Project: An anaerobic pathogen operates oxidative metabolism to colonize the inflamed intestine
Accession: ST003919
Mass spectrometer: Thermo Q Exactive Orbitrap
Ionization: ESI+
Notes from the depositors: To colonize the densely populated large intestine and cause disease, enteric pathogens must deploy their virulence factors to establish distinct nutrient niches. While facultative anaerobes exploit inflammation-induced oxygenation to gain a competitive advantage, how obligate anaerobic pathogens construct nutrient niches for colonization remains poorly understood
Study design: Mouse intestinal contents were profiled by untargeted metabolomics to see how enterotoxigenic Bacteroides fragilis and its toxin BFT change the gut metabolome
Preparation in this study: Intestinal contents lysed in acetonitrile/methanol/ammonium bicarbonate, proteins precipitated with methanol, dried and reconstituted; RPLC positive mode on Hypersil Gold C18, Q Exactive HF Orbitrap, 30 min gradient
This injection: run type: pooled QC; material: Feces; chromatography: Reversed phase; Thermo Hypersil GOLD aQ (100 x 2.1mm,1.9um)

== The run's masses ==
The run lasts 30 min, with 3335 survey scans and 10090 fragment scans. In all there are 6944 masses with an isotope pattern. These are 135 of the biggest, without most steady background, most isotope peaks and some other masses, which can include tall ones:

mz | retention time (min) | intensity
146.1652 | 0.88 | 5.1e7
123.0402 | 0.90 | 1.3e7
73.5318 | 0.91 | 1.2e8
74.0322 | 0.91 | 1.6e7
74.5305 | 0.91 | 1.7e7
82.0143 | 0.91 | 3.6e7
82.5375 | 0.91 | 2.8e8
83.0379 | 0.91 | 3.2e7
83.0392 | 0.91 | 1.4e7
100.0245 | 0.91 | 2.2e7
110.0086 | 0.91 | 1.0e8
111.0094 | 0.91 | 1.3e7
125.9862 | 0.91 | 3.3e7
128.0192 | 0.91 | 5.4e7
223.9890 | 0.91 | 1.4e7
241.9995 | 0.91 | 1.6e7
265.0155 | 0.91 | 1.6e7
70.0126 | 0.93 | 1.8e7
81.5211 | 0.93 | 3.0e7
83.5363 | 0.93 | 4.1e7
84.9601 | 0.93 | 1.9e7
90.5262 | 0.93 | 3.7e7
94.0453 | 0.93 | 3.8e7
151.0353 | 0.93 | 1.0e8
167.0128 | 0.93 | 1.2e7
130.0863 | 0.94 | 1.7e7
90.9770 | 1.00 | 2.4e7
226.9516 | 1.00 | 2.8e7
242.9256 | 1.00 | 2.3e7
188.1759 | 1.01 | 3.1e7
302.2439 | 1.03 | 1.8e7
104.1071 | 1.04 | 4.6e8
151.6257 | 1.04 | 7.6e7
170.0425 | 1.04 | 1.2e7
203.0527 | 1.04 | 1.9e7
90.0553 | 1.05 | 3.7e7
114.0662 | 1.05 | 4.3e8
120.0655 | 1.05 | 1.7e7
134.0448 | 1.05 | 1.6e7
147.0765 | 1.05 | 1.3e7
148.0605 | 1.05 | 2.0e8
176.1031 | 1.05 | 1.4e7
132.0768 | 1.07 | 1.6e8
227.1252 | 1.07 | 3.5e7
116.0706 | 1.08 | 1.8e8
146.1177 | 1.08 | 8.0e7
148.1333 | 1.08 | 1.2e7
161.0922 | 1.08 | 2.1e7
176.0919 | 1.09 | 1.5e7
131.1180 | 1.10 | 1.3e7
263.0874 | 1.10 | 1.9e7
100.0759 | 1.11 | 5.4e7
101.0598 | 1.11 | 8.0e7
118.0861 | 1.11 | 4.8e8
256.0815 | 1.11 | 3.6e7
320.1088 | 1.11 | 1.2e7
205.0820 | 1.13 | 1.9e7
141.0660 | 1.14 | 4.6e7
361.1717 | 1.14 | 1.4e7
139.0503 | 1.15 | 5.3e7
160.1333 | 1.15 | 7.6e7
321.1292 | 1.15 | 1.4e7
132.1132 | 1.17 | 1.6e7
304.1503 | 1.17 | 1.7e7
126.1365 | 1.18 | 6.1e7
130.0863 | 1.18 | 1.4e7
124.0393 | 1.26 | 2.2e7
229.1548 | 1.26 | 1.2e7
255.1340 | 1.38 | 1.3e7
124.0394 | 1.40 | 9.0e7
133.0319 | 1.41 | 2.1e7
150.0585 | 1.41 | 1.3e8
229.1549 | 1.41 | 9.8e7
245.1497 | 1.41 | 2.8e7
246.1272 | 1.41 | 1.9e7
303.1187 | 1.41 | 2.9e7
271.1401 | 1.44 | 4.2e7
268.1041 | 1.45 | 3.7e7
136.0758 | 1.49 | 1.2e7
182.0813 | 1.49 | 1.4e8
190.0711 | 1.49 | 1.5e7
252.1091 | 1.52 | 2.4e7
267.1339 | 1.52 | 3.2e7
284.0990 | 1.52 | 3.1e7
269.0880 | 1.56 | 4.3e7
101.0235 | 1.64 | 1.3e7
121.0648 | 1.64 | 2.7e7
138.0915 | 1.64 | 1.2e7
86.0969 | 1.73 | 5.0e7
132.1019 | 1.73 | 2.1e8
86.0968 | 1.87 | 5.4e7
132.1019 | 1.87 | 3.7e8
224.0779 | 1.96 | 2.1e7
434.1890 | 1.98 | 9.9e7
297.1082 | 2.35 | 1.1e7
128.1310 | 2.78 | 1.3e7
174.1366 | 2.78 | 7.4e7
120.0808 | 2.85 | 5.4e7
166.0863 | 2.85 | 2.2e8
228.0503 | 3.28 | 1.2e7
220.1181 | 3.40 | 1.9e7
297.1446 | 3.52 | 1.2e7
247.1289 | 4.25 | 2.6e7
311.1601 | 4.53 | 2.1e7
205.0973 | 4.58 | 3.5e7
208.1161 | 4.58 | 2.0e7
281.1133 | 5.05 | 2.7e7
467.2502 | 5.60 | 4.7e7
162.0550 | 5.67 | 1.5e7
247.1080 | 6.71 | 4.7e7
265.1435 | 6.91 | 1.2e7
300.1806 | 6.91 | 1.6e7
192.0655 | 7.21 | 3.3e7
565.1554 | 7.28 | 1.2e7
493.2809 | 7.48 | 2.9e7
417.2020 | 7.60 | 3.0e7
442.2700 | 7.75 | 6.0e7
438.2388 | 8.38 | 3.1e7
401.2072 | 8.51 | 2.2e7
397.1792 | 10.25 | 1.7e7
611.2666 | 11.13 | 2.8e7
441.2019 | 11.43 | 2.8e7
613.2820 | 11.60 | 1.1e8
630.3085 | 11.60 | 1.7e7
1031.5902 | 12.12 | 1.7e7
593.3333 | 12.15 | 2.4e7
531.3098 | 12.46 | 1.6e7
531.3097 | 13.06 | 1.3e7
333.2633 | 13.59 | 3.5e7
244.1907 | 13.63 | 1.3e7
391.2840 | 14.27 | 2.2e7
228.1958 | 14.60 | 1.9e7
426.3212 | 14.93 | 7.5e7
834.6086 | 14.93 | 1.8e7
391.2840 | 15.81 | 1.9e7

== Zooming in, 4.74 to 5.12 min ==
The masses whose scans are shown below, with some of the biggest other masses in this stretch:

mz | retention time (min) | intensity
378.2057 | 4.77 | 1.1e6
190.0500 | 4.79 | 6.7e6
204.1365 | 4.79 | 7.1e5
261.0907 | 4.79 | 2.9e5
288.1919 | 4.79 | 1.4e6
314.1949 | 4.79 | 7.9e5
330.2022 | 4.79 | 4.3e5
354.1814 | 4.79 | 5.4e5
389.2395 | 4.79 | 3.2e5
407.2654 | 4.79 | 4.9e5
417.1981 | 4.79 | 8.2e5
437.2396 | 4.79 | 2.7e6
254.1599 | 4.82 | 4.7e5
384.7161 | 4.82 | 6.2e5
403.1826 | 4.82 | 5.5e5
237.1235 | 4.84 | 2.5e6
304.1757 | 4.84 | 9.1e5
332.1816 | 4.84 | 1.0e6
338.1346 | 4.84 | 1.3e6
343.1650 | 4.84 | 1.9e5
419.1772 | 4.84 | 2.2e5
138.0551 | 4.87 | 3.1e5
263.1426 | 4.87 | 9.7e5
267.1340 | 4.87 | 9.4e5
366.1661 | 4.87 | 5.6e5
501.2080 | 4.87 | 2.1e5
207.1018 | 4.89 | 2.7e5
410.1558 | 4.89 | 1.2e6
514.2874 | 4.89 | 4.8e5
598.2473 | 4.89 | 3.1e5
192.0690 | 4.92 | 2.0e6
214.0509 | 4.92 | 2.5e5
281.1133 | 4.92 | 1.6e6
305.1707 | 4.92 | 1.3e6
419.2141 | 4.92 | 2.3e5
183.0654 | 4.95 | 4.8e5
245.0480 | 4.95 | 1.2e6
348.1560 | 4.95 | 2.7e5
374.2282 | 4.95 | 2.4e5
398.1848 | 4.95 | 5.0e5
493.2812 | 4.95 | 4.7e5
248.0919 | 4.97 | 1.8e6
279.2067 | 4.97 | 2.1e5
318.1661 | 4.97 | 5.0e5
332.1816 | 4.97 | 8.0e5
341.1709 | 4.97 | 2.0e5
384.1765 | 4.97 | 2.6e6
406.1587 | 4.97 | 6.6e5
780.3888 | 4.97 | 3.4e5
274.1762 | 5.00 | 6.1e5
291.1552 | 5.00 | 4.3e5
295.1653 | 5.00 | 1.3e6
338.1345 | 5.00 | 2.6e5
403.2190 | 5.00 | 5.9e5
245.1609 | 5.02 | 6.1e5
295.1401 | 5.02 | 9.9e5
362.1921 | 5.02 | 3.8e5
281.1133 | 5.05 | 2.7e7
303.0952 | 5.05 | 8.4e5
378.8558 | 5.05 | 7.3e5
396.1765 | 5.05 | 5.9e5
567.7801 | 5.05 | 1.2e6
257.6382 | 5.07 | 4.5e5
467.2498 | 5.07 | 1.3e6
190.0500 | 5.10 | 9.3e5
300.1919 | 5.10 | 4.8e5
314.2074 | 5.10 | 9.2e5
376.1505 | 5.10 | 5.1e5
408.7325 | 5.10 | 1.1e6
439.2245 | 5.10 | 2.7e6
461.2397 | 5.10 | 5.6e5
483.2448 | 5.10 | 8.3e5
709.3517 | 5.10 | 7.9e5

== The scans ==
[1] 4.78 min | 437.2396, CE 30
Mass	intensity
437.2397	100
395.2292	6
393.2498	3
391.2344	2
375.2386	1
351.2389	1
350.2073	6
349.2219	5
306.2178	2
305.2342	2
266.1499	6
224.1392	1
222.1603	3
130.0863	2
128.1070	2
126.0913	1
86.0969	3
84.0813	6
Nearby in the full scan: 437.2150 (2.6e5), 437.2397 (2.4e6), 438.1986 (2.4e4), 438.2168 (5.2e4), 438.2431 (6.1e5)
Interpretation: Composition C21H33N4O6+; not identified further. Class: Carboxylic acids and derivatives.
Peaks:
  84.0813 = C5H10N+
  86.0969 = C5H12N+
  126.0913 = C7H12NO+
  128.1070 = C7H14NO+
  130.0863 = C6H12NO2+
  222.1603 = C12H20N3O+
  224.1392 = C11H18N3O2+
  266.1499 = C13H20N3O3+ (loss of C8H13NO3)
  305.2342 = C17H29N4O+ (loss of C4H4O5)
  306.2178 = C17H28N3O2+ (loss of C4H5NO4)
  350.2073 = C18H28N3O4+ (loss of C3H5NO2)
  351.2389 = C18H31N4O3+ (loss of C3H2O3)
  375.2386 = C20H31N4O3+ (loss of CH2O3)
  391.2344 = C20H31N4O4+ (loss of CH2O2)
  393.2498 = C20H33N4O4+ (loss of CO2)
  395.2292 = C19H31N4O5+ (loss of C2H2O)
  437.2397 = precursor

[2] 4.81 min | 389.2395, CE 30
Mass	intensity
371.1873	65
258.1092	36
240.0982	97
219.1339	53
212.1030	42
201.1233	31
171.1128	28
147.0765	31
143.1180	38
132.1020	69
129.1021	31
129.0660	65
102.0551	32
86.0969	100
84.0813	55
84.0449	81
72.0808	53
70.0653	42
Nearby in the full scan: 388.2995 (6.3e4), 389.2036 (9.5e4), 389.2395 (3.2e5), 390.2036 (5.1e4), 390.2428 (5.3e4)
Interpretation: C17H33N4O6+; most likely C17H32N4O6 as [M+H]+. No structure assigned. This scan alone may not settle the call.
Ranked candidates for C17H32N4O6 [M+H]+:
  CC(N)C(=O)NC(C(=O)NC(C(=O)NC(C(=O)O)C(C)C)C(C)O)C(C)C, p=0.06
  CC(NC(=O)C(N)C(C)C)C(=O)NC(C(=O)NC(C(=O)O)C(C)C)C(C)O (in silico), p=0.06
  CC(N)C(=O)NC(C(=O)NC(C(=O)NC(C(=O)O)C(C)O)C(C)C)C(C)C, p=0.03
  none of these, p=0.85
Peaks:
  70.0653 = C4H8N+
  72.0808 = C4H10N+
  84.0449 = C4H6NO+
  84.0813 = C5H10N+
  86.0969 = C5H12N+
  102.0551 = C4H8NO2+
  129.0660 = C5H9N2O2+
  129.1021 = C6H13N2O+
  132.1020 = C6H14NO2+
  143.1180 = C7H15N2O+
  147.0765 = C5H11N2O3+
  171.1128 = C8H15N2O2+
  201.1233 = C9H17N2O3+ (loss of C8H16N2O3)
  212.1030 = C9H14N3O3+ (loss of C8H19NO3)
  219.1339 = C9H19N2O4+ (loss of C8H14N2O2)
  258.1092 = C10H16N3O5+ (loss of C7H17NO)

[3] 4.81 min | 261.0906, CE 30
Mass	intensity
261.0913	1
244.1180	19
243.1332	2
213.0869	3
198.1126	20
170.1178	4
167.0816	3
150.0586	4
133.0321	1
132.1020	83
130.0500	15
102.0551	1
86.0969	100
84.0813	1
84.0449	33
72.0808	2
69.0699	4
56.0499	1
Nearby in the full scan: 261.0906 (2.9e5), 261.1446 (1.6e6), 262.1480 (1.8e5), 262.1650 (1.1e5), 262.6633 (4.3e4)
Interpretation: Best ion formula, uncertain: C10H17N2O4S+. Class: Carboxylic acids and derivatives. The spectrum may be mixed.
Peaks:
  84.0449 = C4H6NO+ (loss of C6H11NO3S)
  86.0969 = C5H12N+ (loss of C5H5NO4S)
  130.0500 = C5H8NO3+ (loss of C5H9NOS)
  132.1020 = C6H14NO2+ (loss of C4H3NO2S)
  170.1178 = C9H16NO2+ (loss of CHNO2S)
  198.1126 = C10H16NO3+ (loss of HNOS)
  261.0913 = precursor

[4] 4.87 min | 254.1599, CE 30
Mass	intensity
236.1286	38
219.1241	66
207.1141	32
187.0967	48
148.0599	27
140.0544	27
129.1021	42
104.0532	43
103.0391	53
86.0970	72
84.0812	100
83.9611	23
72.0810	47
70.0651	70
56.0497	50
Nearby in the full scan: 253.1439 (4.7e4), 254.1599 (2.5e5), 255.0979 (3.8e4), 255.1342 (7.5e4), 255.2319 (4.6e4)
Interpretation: Best ion formula, uncertain: C10H24NO6+.
Peaks:
  56.0497 = C3H6N+
  70.0651 = C4H8N+
  72.0810 = C4H10N+ (loss of C6H14O6)
  84.0812 = C5H10N+
  86.0970 = C5H12N+ (loss of C5H12O6)
  103.0391 = C4H7O3+
  187.0967 = C9H15O4+

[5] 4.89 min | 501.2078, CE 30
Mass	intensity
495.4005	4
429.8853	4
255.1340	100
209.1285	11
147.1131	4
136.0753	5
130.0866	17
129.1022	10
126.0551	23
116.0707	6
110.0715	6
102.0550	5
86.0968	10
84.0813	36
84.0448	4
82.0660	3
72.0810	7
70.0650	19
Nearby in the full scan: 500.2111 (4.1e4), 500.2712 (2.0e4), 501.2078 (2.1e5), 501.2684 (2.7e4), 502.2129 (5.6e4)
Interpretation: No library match. Formula candidates: C22H33N2O11+, score 0.77. Assuming C22H33N2O11+: fragments: 255.1340 C12H19N2O4+, 209.1285 C11H17N2O2+, 136.0753 C8H10NO+, 130.0866 C6H12NO2+, 129.1022 C6H13N2O+, 126.0551 C6H8NO2+, 116.0707 C5H10NO2+, 102.0550 C4H8NO2+, 86.0968 C5H12N+, 84.0813 C5H10N+, 84.0448 C4H6NO+, 72.0810 C4H10N+, 70.0650 C4H8N+.

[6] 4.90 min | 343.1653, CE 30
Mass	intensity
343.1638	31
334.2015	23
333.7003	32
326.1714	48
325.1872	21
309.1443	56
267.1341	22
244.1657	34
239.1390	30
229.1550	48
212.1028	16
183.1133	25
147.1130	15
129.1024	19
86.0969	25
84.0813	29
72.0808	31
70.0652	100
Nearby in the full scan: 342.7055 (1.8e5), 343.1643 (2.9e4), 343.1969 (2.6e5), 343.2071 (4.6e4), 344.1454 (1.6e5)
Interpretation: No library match. Formula: undetermined. Small ions: 147.1130 C6H15N2O2+, 129.1024 C6H13N2O+, 86.0969 C5H12N+, 84.0813 C5H10N+, 72.0808 C4H10N+, 70.0652 C4H8N+. The spectrum may be mixed.

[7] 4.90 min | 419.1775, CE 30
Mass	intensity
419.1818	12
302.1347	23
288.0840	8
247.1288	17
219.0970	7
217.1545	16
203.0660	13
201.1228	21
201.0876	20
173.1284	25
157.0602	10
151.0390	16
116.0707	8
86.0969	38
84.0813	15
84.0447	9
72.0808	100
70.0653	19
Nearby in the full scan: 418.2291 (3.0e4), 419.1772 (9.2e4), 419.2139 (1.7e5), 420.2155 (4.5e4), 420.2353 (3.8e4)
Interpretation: C16H27N4O9+; most likely C16H26N4O9 as [M+H]+. No structure assigned. The spectrum may be mixed.
Peaks:
  70.0653 = C4H8N+
  72.0808 = C4H10N+
  84.0447 = C4H6NO+
  84.0813 = C5H10N+
  86.0969 = C5H12N+
  116.0707 = C5H10NO2+
  151.0390 = C8H7O3+
  157.0602 = C6H9N2O3+
  173.1284 = C8H17N2O2+
  201.0876 = C8H13N2O4+
  201.1228 = C9H17N2O3+
  203.0660 = C7H11N2O5+
  217.1545 = C10H21N2O3+
  219.0970 = C8H15N2O5+
  247.1288 = C10H19N2O5+ (loss of C6H8N2O4)
  302.1347 = C12H20N3O6+ (loss of C4H7NO3)
  419.1818 = precursor

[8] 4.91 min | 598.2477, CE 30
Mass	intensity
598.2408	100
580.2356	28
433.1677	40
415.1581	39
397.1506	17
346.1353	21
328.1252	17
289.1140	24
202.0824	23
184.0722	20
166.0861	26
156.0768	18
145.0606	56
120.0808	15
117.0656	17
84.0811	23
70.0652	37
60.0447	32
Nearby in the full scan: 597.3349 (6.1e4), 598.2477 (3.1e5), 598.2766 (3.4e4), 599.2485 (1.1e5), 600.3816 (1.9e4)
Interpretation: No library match. Formula candidates: C24H36N7O11+, score 0.09. Small ions: 156.0768 C6H10N3O2+, 145.0606 C5H9N2O3+, 120.0808 C8H10N+, 117.0656 C4H9N2O2+, 84.0811 C5H10N+, 70.0652 C4H8N+, 60.0447 C2H6NO+.

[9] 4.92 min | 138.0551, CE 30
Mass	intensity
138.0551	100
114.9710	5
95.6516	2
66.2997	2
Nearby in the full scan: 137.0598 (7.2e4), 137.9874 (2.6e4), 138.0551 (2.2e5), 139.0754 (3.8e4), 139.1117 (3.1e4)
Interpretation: Composition C7H8NO2+; not identified further. This scan alone may not settle the call.

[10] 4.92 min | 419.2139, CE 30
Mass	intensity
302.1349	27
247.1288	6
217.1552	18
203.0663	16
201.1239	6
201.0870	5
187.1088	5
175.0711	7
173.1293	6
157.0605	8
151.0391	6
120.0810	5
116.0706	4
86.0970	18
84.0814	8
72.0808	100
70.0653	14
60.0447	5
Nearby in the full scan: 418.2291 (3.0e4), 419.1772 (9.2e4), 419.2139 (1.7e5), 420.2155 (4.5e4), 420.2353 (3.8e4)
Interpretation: C17H31N4O8+; most likely C17H30N4O8 as [M+H]+. No structure assigned.
Peaks:
  60.0447 = C2H6NO+
  70.0653 = C4H8N+
  72.0808 = C4H10N+
  84.0814 = C5H10N+
  86.0970 = C5H12N+
  116.0706 = C5H10NO2+
  120.0810 = C8H10N+
  151.0391 = C8H7O3+
  157.0605 = C6H9N2O3+
  173.1293 = C8H17N2O2+
  175.0711 = C6H11N2O4+
  187.1088 = C8H15N2O3+
  201.0870 = C8H13N2O4+
  201.1239 = C9H17N2O3+
  203.0663 = C7H11N2O5+
  217.1552 = C10H21N2O3+
  247.1288 = C10H19N2O5+ (loss of C7H12N2O3)
  302.1349 = C12H20N3O6+ (loss of C5H11NO2)

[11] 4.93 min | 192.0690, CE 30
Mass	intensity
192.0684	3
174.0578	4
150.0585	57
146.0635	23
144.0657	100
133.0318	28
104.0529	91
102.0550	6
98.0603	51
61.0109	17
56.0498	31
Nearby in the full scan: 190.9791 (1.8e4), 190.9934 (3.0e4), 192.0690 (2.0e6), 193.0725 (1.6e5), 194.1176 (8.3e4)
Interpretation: [M+H]+, C7H13NO3S, S(C)CCC(N=C(C)O)C(=O)O, N-acetyl-dl-methionine [level 2] The isomer CCCC(=O)NC(CS)C(=O)O fits about as well.
Peaks:
  56.0498 = C3H6N+ (loss of C4H8O3S)
  61.0109 = C2H5S+ (loss of C5H9NO3)
  98.0603 = C5H8NO+ (loss of C2H6O2S)
  102.0550 = C4H8NO2+ (loss of C3H6OS)
  104.0529 = C4H10NS+ (loss of C3H4O3)
  133.0318 = C5H9O2S+ (loss of C2H5NO)
  144.0657 = C6H10NO3+ (loss of CH4S)
  146.0635 = C6H12NOS+ (loss of CH2O2)
  150.0585 = C5H12NO2S+ (loss of C2H2O)
  192.0684 = precursor

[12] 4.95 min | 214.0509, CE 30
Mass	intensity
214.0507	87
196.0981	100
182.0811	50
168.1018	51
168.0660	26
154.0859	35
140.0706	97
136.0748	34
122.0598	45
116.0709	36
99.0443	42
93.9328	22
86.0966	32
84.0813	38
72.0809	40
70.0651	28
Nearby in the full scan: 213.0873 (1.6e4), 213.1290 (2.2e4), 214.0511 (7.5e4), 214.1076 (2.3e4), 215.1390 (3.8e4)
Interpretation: Comes out with scan 11, and the two masses fit one molecule, C7H13NO3S, as [M+H]+ there and [M+Na]+ here. That would make the ion C7H13NNaO3S+.
Peaks:
  70.0651 = C4H8N+ (loss of C3H5NaO3S)
  72.0809 = C4H10N+ (loss of C3H3NaO3S)
  84.0813 = C5H10N+ (loss of C2H3NaO3S)
  86.0966 = C5H12N+ (loss of C2HNaO3S)
  99.0443 = C5H7O2+ (loss of C2H6NNaOS)
  116.0709 = C5H10NO2+ (loss of C2H3NaOS)
  122.0598 = C7H8NO+
  140.0706 = C7H10NO2+
  214.0507 = precursor

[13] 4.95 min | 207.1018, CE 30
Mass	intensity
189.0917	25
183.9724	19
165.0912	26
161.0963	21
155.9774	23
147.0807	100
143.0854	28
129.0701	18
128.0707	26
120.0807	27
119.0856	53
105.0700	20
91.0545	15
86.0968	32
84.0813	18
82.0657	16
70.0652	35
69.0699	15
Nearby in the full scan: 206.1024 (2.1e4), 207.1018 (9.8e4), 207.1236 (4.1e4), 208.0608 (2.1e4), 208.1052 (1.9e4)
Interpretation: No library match. Formula: undetermined. Precursor loses H2O to 189.0917, C2H2O to 165.0912, C2H4O2 to 147.0807, CH2O2 + H2O to 143.0854. Small ions: 165.0912 C10H13O2+, 143.0854 C11H11+, 129.0701 C10H9+, 119.0856 C9H11+, 105.0700 C8H9+, 91.0545 C7H7+, 86.0968 C5H12N+, 84.0813 C5H10N+, 82.0657 C5H8N+, 70.0652 C4H8N+, 69.0699 C5H9+.

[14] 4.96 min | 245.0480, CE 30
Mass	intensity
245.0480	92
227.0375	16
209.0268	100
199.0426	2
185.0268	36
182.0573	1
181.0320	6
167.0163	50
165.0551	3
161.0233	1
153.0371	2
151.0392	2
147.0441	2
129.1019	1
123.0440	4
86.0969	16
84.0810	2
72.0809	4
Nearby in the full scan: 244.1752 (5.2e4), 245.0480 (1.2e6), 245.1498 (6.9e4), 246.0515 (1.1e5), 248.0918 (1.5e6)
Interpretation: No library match. Formula: undetermined. Precursor loses H2O to 227.0375, 2 H2O to 209.0268, C2H4O2 to 185.0268.

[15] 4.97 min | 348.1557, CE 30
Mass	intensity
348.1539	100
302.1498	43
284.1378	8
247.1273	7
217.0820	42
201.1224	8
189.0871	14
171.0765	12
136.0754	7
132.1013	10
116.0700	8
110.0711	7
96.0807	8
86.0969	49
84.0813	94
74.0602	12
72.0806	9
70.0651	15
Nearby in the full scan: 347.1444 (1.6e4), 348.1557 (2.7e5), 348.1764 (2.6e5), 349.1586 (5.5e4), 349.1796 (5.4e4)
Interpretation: Best ion formula, uncertain: C17H22N3O5+. The spectrum may be mixed.
Peaks:
  70.0651 = C4H8N+
  72.0806 = C4H10N+
  74.0602 = C3H8NO+
  84.0813 = C5H10N+
  86.0969 = C5H12N+
  96.0807 = C6H10N+
  110.0711 = C5H8N3+
  116.0700 = C5H10NO2+
  132.1013 = C6H14NO2+
  136.0754 = C8H10NO+
  171.0765 = C7H11N2O3+ (loss of C10H11NO2)
  189.0871 = C7H13N2O4+ (loss of C10H9NO)
  217.0820 = C8H13N2O5+ (loss of C9H9N)
  302.1498 = C16H20N3O3+ (loss of CH2O2)
  348.1539 = precursor

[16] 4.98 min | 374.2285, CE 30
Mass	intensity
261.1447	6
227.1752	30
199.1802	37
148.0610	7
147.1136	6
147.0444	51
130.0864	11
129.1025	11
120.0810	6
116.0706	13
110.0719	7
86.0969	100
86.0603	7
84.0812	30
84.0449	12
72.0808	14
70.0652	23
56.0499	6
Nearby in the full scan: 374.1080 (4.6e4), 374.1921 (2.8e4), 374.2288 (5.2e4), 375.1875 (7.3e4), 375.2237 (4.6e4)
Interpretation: Tentatively Ile-Ile-Glu, CCC(C)C(N)C(=O)NC(C(=O)NC(CCC(=O)O)C(=O)O)C(C)CC or a related isomer (C17H31N3O6, [M+H]+). The spectrum may be mixed.
Ranked candidates for C17H31N3O6 [M+H]+:
  Ile-Ile-Glu, CCC(C)C(N)C(=O)NC(C(=O)NC(CCC(=O)O)C(=O)O)C(C)CC, p=0.16
  Leu-Leu-Glu, CC(C)CC(N)C(=O)NC(CC(C)C)C(=O)NC(CCC(=O)O)C(=O)O, p=0.10
  Ile-Leu-Glu, CCC(C)C(N)C(=O)NC(CC(C)C)C(=O)NC(CCC(=O)O)C(=O)O, p=0.07
  Leu-Ile-Glu, CCC(C)C(NC(=O)C(N)CC(C)C)C(=O)NC(CCC(=O)O)C(=O)O, p=0.05
  none of these, p=0.62
Peaks:
  56.0499 = C3H6N+
  70.0652 = C4H8N+
  72.0808 = C4H10N+
  84.0449 = C4H6NO+
  84.0812 = C5H10N+
  86.0603 = C4H8NO+
  86.0969 = C5H12N+
  110.0719 = C5H8N3+
  116.0706 = C5H10NO2+
  120.0810 = C8H10N+
  129.1025 = C6H13N2O+
  130.0864 = C6H12NO2+
  147.0444 = C9H7O2+
  147.1136 = C6H15N2O2+
  148.0610 = C5H10NO4+
  199.1802 = C11H23N2O+ (loss of C6H9NO5)
  227.1752 = C12H23N2O2+ (loss of C5H9NO4)
  261.1447 = C11H21N2O5+ (loss of C6H11NO)

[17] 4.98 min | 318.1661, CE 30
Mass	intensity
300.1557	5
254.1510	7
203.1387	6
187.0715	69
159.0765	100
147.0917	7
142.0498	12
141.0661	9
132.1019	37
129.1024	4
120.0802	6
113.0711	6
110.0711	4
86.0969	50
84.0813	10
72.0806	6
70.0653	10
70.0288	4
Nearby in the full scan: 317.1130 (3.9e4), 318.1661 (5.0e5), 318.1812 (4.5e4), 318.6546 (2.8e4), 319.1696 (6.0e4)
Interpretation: C13H24N3O6+; most likely C13H23N3O6 as [M+H]+. No structure assigned. Class: Polypeptides.
Ranked candidates for C13H23N3O6 [M+H]+:
  Asp-Ala-Leu, CC(C)CC(NC(=O)C(C)NC(=O)C(N)CC(=O)O)C(=O)O, p=0.18
  Asp-Ala-Ile, CCC(C)C(NC(=O)C(C)NC(=O)C(N)CC(=O)O)C(=O)O, p=0.11
  none of these, p=0.71
Peaks:
  70.0288 = C3H4NO+
  70.0653 = C4H8N+
  72.0806 = C4H10N+
  84.0813 = C5H10N+
  86.0969 = C5H12N+
  113.0711 = C5H9N2O+
  120.0802 = C8H10N+ (loss of C5H14N2O6)
  132.1019 = C6H14NO2+ (loss of C7H10N2O4)
  141.0661 = C6H9N2O2+ (loss of C7H15NO4)
  142.0498 = C6H8NO3+ (loss of C7H16N2O3)
  147.0917 = C9H11N2+
  159.0765 = C6H11N2O3+ (loss of C7H13NO3)
  187.0715 = C7H11N2O4+ (loss of C6H13NO2)
  203.1387 = C9H19N2O3+ (loss of C4H5NO3)
  254.1510 = C12H20N3O3+ (loss of CH2O2 + H2O)
  300.1557 = C13H22N3O5+ (loss of H2O)

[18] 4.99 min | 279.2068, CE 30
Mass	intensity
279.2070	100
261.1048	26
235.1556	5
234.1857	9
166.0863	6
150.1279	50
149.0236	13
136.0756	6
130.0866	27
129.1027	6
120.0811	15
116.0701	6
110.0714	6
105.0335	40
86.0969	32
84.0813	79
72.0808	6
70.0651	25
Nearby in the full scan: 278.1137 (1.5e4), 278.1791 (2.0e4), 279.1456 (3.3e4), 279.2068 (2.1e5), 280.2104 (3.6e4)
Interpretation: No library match. Formula candidates: C16H27N2O2+, score 0.72. Top candidate: [M+H]+ of C16H26N2O2. Assuming C16H27N2O2+: fragment formulas: 234.1857 C15H24NO+, 166.0863 C9H12NO2+, 150.1279 C10H16N+, 136.0756 C8H10NO+, 130.0866 C6H12NO2+, 129.1027 C6H13N2O+, 120.0811 C8H10N+, 116.0701 C5H10NO2+, 105.0335 C7H5O+, 86.0969 C5H12N+, 84.0813 C5H10N+, 72.0808 C4H10N+, 70.0651 C4H8N+. Precursor loses CH3NO to 234.1857.

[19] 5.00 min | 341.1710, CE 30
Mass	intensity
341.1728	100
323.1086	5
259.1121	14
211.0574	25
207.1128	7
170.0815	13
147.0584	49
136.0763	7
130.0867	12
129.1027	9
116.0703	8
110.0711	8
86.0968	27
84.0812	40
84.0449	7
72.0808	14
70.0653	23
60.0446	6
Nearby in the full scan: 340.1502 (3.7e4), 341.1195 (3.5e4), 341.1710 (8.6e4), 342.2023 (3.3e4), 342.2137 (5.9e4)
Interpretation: Best ion formula, uncertain: C16H25N2O6+. Another ion of the same compound would help confirm this.
Peaks:
  60.0446 = C2H6NO+
  70.0653 = C4H8N+
  72.0808 = C4H10N+
  84.0449 = C4H6NO+
  84.0812 = C5H10N+
  86.0968 = C5H12N+
  116.0703 = C5H10NO2+
  129.1027 = C6H13N2O+
  130.0867 = C6H12NO2+
  136.0763 = C8H10NO+
  170.0815 = C8H12NO3+ (loss of C8H13NO3)
  207.1128 = C11H15N2O2+ (loss of C5H10O4)
  341.1728 = precursor

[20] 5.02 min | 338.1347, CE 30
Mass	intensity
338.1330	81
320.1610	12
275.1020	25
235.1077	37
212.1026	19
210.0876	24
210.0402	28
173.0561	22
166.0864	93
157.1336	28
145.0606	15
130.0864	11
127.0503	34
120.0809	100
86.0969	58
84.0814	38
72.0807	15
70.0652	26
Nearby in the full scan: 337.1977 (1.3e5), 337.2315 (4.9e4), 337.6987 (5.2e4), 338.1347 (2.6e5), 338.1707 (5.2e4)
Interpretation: Tentatively Gly-Asp-Phe, NCC(=O)NC(CC(=O)O)C(=O)NC(Cc1ccccc1)C(=O)O or a related isomer (C15H19N3O6, [M+H]+).
Peaks:
  70.0652 = C4H8N+
  72.0807 = C4H10N+
  84.0814 = C5H10N+
  86.0969 = C5H12N+
  120.0809 = C8H10N+
  127.0503 = C5H7N2O2+
  130.0864 = C6H12NO2+
  145.0606 = C5H9N2O3+ (loss of C10H11NO3)
  166.0864 = C9H12NO2+ (loss of C6H8N2O4)
  173.0561 = C6H9N2O4+ (loss of C9H11NO2)
  210.0402 = C9H8NO5+ (loss of C6H12N2O)
  210.0876 = C9H12N3O3+ (loss of C6H8O3)
  212.1026 = C9H14N3O3+ (loss of C6H6O3)
  235.1077 = C12H15N2O3+ (loss of C3H5NO3)
  275.1020 = C14H15N2O4+ (loss of CH5NO2)
  338.1330 = precursor

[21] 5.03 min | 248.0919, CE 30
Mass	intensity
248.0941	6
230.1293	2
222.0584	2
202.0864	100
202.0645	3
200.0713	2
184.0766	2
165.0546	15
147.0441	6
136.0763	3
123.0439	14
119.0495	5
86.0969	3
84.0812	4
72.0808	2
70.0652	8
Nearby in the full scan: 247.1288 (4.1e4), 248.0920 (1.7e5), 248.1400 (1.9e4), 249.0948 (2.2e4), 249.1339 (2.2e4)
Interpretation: C13H14NO4+; most likely C13H13NO4 as [M+H]+. No structure assigned. Class: Carboxylic acids and derivatives.
Peaks:
  70.0652 = C4H8N+ (loss of C9H6O4)
  84.0812 = C5H10N+ (loss of C8H4O4)
  119.0495 = C8H7O+ (loss of C5H7NO3)
  123.0439 = C7H7O2+ (loss of C6H7NO2)
  147.0441 = C9H7O2+ (loss of C4H7NO2)
  165.0546 = C9H9O3+ (loss of C4H5NO)
  202.0864 = C12H12NO2+ (loss of CH2O2)
  248.0941 = precursor

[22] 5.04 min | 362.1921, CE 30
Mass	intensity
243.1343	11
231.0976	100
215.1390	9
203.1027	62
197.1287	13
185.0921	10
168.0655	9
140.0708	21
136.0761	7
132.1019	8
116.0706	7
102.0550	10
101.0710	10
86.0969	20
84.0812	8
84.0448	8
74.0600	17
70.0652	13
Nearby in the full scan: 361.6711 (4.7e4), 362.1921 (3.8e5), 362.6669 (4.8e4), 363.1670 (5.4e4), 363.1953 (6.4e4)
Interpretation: C15H28N3O7+; most likely C15H27N3O7 as [M+H]+. No structure assigned.
Ranked candidates for C15H27N3O7 [M+H]+:
  Thr-Glu-Leu, CC(C)CC(NC(=O)C(CCC(=O)O)NC(=O)C(N)C(C)O)C(=O)O, p=0.25
  Thr-Glu-Ile, CCC(C)C(NC(=O)C(CCC(=O)O)NC(=O)C(N)C(C)O)C(=O)O, p=0.09
  none of these, p=0.66
Peaks:
  70.0652 = C4H8N+
  74.0600 = C3H8NO+
  84.0448 = C4H6NO+
  84.0812 = C5H10N+
  86.0969 = C5H12N+
  101.0710 = C4H9N2O+
  102.0550 = C4H8NO2+
  116.0706 = C5H10NO2+
  132.1019 = C6H14NO2+
  136.0761 = C8H10NO+
  140.0708 = C7H10NO2+
  168.0655 = C8H10NO3+ (loss of C7H18N2O4)
  185.0921 = C8H13N2O3+ (loss of C7H15NO4)
  197.1287 = C10H17N2O2+ (loss of C5H11NO5)
  203.1027 = C8H15N2O4+ (loss of C7H13NO3)
  215.1390 = C10H19N2O3+ (loss of C5H9NO4)
  231.0976 = C9H15N2O5+ (loss of C6H13NO2)
  243.1343 = C11H19N2O4+ (loss of C4H9NO3)

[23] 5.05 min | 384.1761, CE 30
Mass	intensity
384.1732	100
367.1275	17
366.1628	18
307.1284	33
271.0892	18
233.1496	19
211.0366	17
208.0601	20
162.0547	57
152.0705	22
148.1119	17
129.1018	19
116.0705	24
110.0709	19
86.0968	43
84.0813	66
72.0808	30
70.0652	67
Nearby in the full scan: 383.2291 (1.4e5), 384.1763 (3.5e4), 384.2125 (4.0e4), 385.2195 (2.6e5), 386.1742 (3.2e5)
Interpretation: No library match. Formula: undetermined. Small ions: 152.0705 C8H10NO2+, 148.1119 C10H14N+, 116.0705 C5H10NO2+, 110.0709 C5H8N3+, 86.0968 C5H12N+, 84.0813 C5H10N+, 72.0808 C4H10N+, 70.0652 C4H8N+. The spectrum may be mixed.

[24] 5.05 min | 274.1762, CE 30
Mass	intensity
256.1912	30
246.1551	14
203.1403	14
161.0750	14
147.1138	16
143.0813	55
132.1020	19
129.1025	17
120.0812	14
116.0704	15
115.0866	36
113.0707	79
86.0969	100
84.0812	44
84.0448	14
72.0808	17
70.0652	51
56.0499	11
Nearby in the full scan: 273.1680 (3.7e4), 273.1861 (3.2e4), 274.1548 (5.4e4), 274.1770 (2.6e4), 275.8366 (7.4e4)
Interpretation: Best ion formula, uncertain: C12H24N3O4+. Class: Carboxylic acids and derivatives. The spectrum may be mixed.
Ranked candidates for C12H23N3O4 [M+H]+:
  Ala-Ala-Leu, CC(C)CC(NC(=O)C(C)NC(=O)C(C)N)C(=O)O, p=0.16
  Ala-Ala-Ile, CCC(C)C(NC(=O)C(C)NC(=O)C(C)N)C(=O)O, p=0.10
  none of these, p=0.74
Peaks:
  56.0499 = C3H6N+
  70.0652 = C4H8N+
  72.0808 = C4H10N+
  84.0448 = C4H6NO+ (loss of C8H18N2O3)
  84.0812 = C5H10N+ (loss of C7H14N2O4)
  86.0969 = C5H12N+ (loss of C7H12N2O4)
  113.0707 = C5H9N2O+ (loss of C7H15NO3)
  115.0866 = C5H11N2O+ (loss of C7H13NO3)
  116.0704 = C5H10NO2+ (loss of C7H14N2O2)
  120.0812 = C8H10N+
  129.1025 = C6H13N2O+ (loss of C6H11NO3)
  132.1020 = C6H14NO2+ (loss of C6H10N2O2)
  143.0813 = C6H11N2O2+ (loss of C6H13NO2)
  147.1138 = C6H15N2O2+ (loss of C6H9NO2)

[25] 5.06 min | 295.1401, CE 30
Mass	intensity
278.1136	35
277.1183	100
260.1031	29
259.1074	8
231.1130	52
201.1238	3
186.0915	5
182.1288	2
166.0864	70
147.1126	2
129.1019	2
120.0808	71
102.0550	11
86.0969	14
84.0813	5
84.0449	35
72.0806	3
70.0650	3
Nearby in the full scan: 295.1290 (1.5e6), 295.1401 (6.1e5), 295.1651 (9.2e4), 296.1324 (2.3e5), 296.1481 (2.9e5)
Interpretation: Best ion formula, uncertain: C13H19N4O4+. Another ion of the same compound would help confirm this. The spectrum may be mixed.
Peaks:
  84.0449 = C4H6NO+
  84.0813 = C5H10N+
  86.0969 = C5H12N+
  102.0550 = C4H8NO2+ (loss of C9H11N3O2)
  120.0808 = C8H10N+ (loss of C5H9N3O4)
  166.0864 = C9H12NO2+ (loss of C4H7N3O2)
  186.0915 = C12H12NO+ (loss of CH7N3O3)
  260.1031 = C13H14N3O3+ (loss of H2O + NH3)
  278.1136 = C13H16N3O4+ (loss of NH3)

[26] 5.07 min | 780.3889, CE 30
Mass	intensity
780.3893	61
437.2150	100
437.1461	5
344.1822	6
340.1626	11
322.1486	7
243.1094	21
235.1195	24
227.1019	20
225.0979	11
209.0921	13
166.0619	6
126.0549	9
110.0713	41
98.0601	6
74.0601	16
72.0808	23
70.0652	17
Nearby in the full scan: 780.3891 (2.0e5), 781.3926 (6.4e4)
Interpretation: Best ion formula, uncertain: C34H54N9O12+.
Ranked candidates for C34H53N9O12 [M+H]+:
  CC(=O)NC(C(=O)NC(C(=O)NC(C(=O)N1CCCC1C(=O)N1CCCC1C(=O)NC(Cc1cnc[nH]1)C(=O)NC(CO)C(=O)O)C(C)C)C(C)O)C(C)O (in silico), p=0.16
  none of these, p=0.84
Peaks:
  70.0652 = C4H8N+
  72.0808 = C4H10N+
  74.0601 = C3H8NO+
  98.0601 = C5H8NO+
  110.0713 = C5H8N3+
  126.0549 = C6H8NO2+
  166.0619 = C7H8N3O2+
  209.0921 = C10H13N2O3+
  235.1195 = C11H15N4O2+
  437.2150 = C19H29N6O6+
  780.3893 = precursor

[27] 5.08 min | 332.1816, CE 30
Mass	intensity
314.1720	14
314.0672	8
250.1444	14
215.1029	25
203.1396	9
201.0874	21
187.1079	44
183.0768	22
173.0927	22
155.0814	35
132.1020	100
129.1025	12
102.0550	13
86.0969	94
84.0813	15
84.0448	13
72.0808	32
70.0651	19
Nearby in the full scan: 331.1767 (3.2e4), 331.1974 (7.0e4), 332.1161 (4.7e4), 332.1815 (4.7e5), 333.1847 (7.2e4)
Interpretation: C14H26N3O6+; most likely C14H25N3O6 as [M+H]+. No structure assigned.
Peaks:
  70.0651 = C4H8N+
  72.0808 = C4H10N+
  84.0448 = C4H6NO+
  84.0813 = C5H10N+
  86.0969 = C5H12N+
  102.0550 = C4H8NO2+
  129.1025 = C6H13N2O+
  132.1020 = C6H14NO2+
  155.0814 = C7H11N2O2+ (loss of C7H15NO4)
  173.0927 = C7H13N2O3+ (loss of C7H13NO3)
  183.0768 = C8H11N2O3+ (loss of C6H15NO3)
  187.1079 = C8H15N2O3+ (loss of C6H11NO3)
  201.0874 = C8H13N2O4+ (loss of C6H13NO2)
  203.1396 = C9H19N2O3+ (loss of C5H7NO3)
  215.1029 = C9H15N2O4+ (loss of C5H11NO2)
  314.1720 = C14H24N3O5+ (loss of H2O)

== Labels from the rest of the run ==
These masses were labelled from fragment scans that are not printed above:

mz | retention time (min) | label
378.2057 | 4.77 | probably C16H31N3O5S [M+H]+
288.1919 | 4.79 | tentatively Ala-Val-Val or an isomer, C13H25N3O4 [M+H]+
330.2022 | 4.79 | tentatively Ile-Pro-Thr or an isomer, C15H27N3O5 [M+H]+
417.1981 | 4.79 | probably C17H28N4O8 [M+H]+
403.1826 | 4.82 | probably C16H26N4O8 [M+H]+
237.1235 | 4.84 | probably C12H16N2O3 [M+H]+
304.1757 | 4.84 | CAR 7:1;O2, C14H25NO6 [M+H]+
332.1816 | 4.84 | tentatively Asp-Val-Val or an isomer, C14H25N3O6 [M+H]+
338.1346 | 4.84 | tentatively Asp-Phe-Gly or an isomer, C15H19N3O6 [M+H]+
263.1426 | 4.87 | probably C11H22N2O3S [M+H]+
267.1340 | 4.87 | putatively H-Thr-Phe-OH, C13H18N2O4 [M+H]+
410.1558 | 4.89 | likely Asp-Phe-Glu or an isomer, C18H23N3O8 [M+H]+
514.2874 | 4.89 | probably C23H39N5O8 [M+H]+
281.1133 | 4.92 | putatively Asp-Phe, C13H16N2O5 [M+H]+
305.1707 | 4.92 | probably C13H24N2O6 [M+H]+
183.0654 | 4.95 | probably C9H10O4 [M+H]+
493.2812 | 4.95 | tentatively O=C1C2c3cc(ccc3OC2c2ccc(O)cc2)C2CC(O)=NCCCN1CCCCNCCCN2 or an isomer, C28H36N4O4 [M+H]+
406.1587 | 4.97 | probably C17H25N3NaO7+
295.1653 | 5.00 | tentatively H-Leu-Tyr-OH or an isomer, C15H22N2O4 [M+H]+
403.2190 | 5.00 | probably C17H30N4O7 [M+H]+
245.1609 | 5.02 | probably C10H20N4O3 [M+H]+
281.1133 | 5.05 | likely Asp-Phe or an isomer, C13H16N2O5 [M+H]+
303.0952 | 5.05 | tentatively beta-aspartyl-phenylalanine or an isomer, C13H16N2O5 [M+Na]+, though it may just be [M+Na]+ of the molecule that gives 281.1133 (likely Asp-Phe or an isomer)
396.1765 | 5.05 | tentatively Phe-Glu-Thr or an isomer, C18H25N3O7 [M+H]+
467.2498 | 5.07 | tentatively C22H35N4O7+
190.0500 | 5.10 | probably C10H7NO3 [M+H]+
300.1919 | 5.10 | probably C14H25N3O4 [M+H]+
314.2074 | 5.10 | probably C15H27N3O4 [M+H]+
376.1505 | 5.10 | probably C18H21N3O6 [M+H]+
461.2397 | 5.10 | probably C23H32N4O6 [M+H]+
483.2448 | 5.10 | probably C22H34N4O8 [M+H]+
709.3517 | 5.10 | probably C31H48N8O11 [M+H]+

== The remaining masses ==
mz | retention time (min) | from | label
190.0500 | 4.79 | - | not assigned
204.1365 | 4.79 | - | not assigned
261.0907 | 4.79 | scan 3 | tentatively C10H17N2O4S+ (the spectrum may be mixed)
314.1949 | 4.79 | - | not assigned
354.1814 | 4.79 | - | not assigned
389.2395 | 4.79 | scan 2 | probably C17H32N4O6 [M+H]+
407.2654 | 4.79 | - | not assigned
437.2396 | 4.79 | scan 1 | C21H33N4O6+
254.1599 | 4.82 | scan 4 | tentatively C10H24NO6+
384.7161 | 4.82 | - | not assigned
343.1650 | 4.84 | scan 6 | not assigned
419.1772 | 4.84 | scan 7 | probably C16H26N4O9 [M+H]+ (the spectrum may be mixed)
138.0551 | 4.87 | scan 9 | probably C7H8NO2+
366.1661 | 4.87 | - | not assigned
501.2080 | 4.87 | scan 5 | not assigned
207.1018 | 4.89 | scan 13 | not assigned
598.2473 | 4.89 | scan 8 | not assigned
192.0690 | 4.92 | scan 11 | putatively N-acetyl-dl-methionine or an isomer, C7H13NO3S [M+H]+
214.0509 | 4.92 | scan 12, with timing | probably [M+Na]+ of the molecule that gives 192.0690 (putatively N-acetyl-dl-methionine or an isomer)
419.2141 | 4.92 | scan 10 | probably C17H30N4O8 [M+H]+
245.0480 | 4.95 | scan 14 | not assigned
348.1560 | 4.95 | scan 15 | tentatively C17H22N3O5+ (the spectrum may be mixed)
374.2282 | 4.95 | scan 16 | tentatively Ile-Ile-Glu or an isomer, C17H31N3O6 [M+H]+ (the spectrum may be mixed)
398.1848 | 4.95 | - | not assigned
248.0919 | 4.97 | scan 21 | probably C13H13NO4 [M+H]+
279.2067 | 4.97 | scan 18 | not assigned
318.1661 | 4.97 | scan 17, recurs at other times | probably C13H23N3O6 [M+H]+ (perhaps background, or a peak's tail)
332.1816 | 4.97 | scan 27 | probably C14H25N3O6 [M+H]+
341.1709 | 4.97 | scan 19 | tentatively C16H25N2O6+
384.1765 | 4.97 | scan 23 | not assigned
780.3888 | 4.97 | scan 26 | tentatively C34H54N9O12+
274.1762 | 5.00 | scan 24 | tentatively C12H24N3O4+ (the spectrum may be mixed)
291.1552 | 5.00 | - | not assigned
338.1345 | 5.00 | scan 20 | tentatively Gly-Asp-Phe or an isomer, C15H19N3O6 [M+H]+
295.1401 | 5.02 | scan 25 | tentatively C13H19N4O4+ (the spectrum may be mixed)
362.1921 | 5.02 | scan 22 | probably C15H27N3O7 [M+H]+
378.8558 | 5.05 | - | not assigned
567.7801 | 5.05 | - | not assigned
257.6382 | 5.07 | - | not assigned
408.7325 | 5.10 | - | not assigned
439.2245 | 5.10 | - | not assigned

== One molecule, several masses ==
- At 4.92 min, 2 masses probably come from one molecule, putatively N-acetyl-dl-methionine or an isomer (C7H13NO3S): 192.0690 [M+H]+ and 214.0509 [M+Na]+.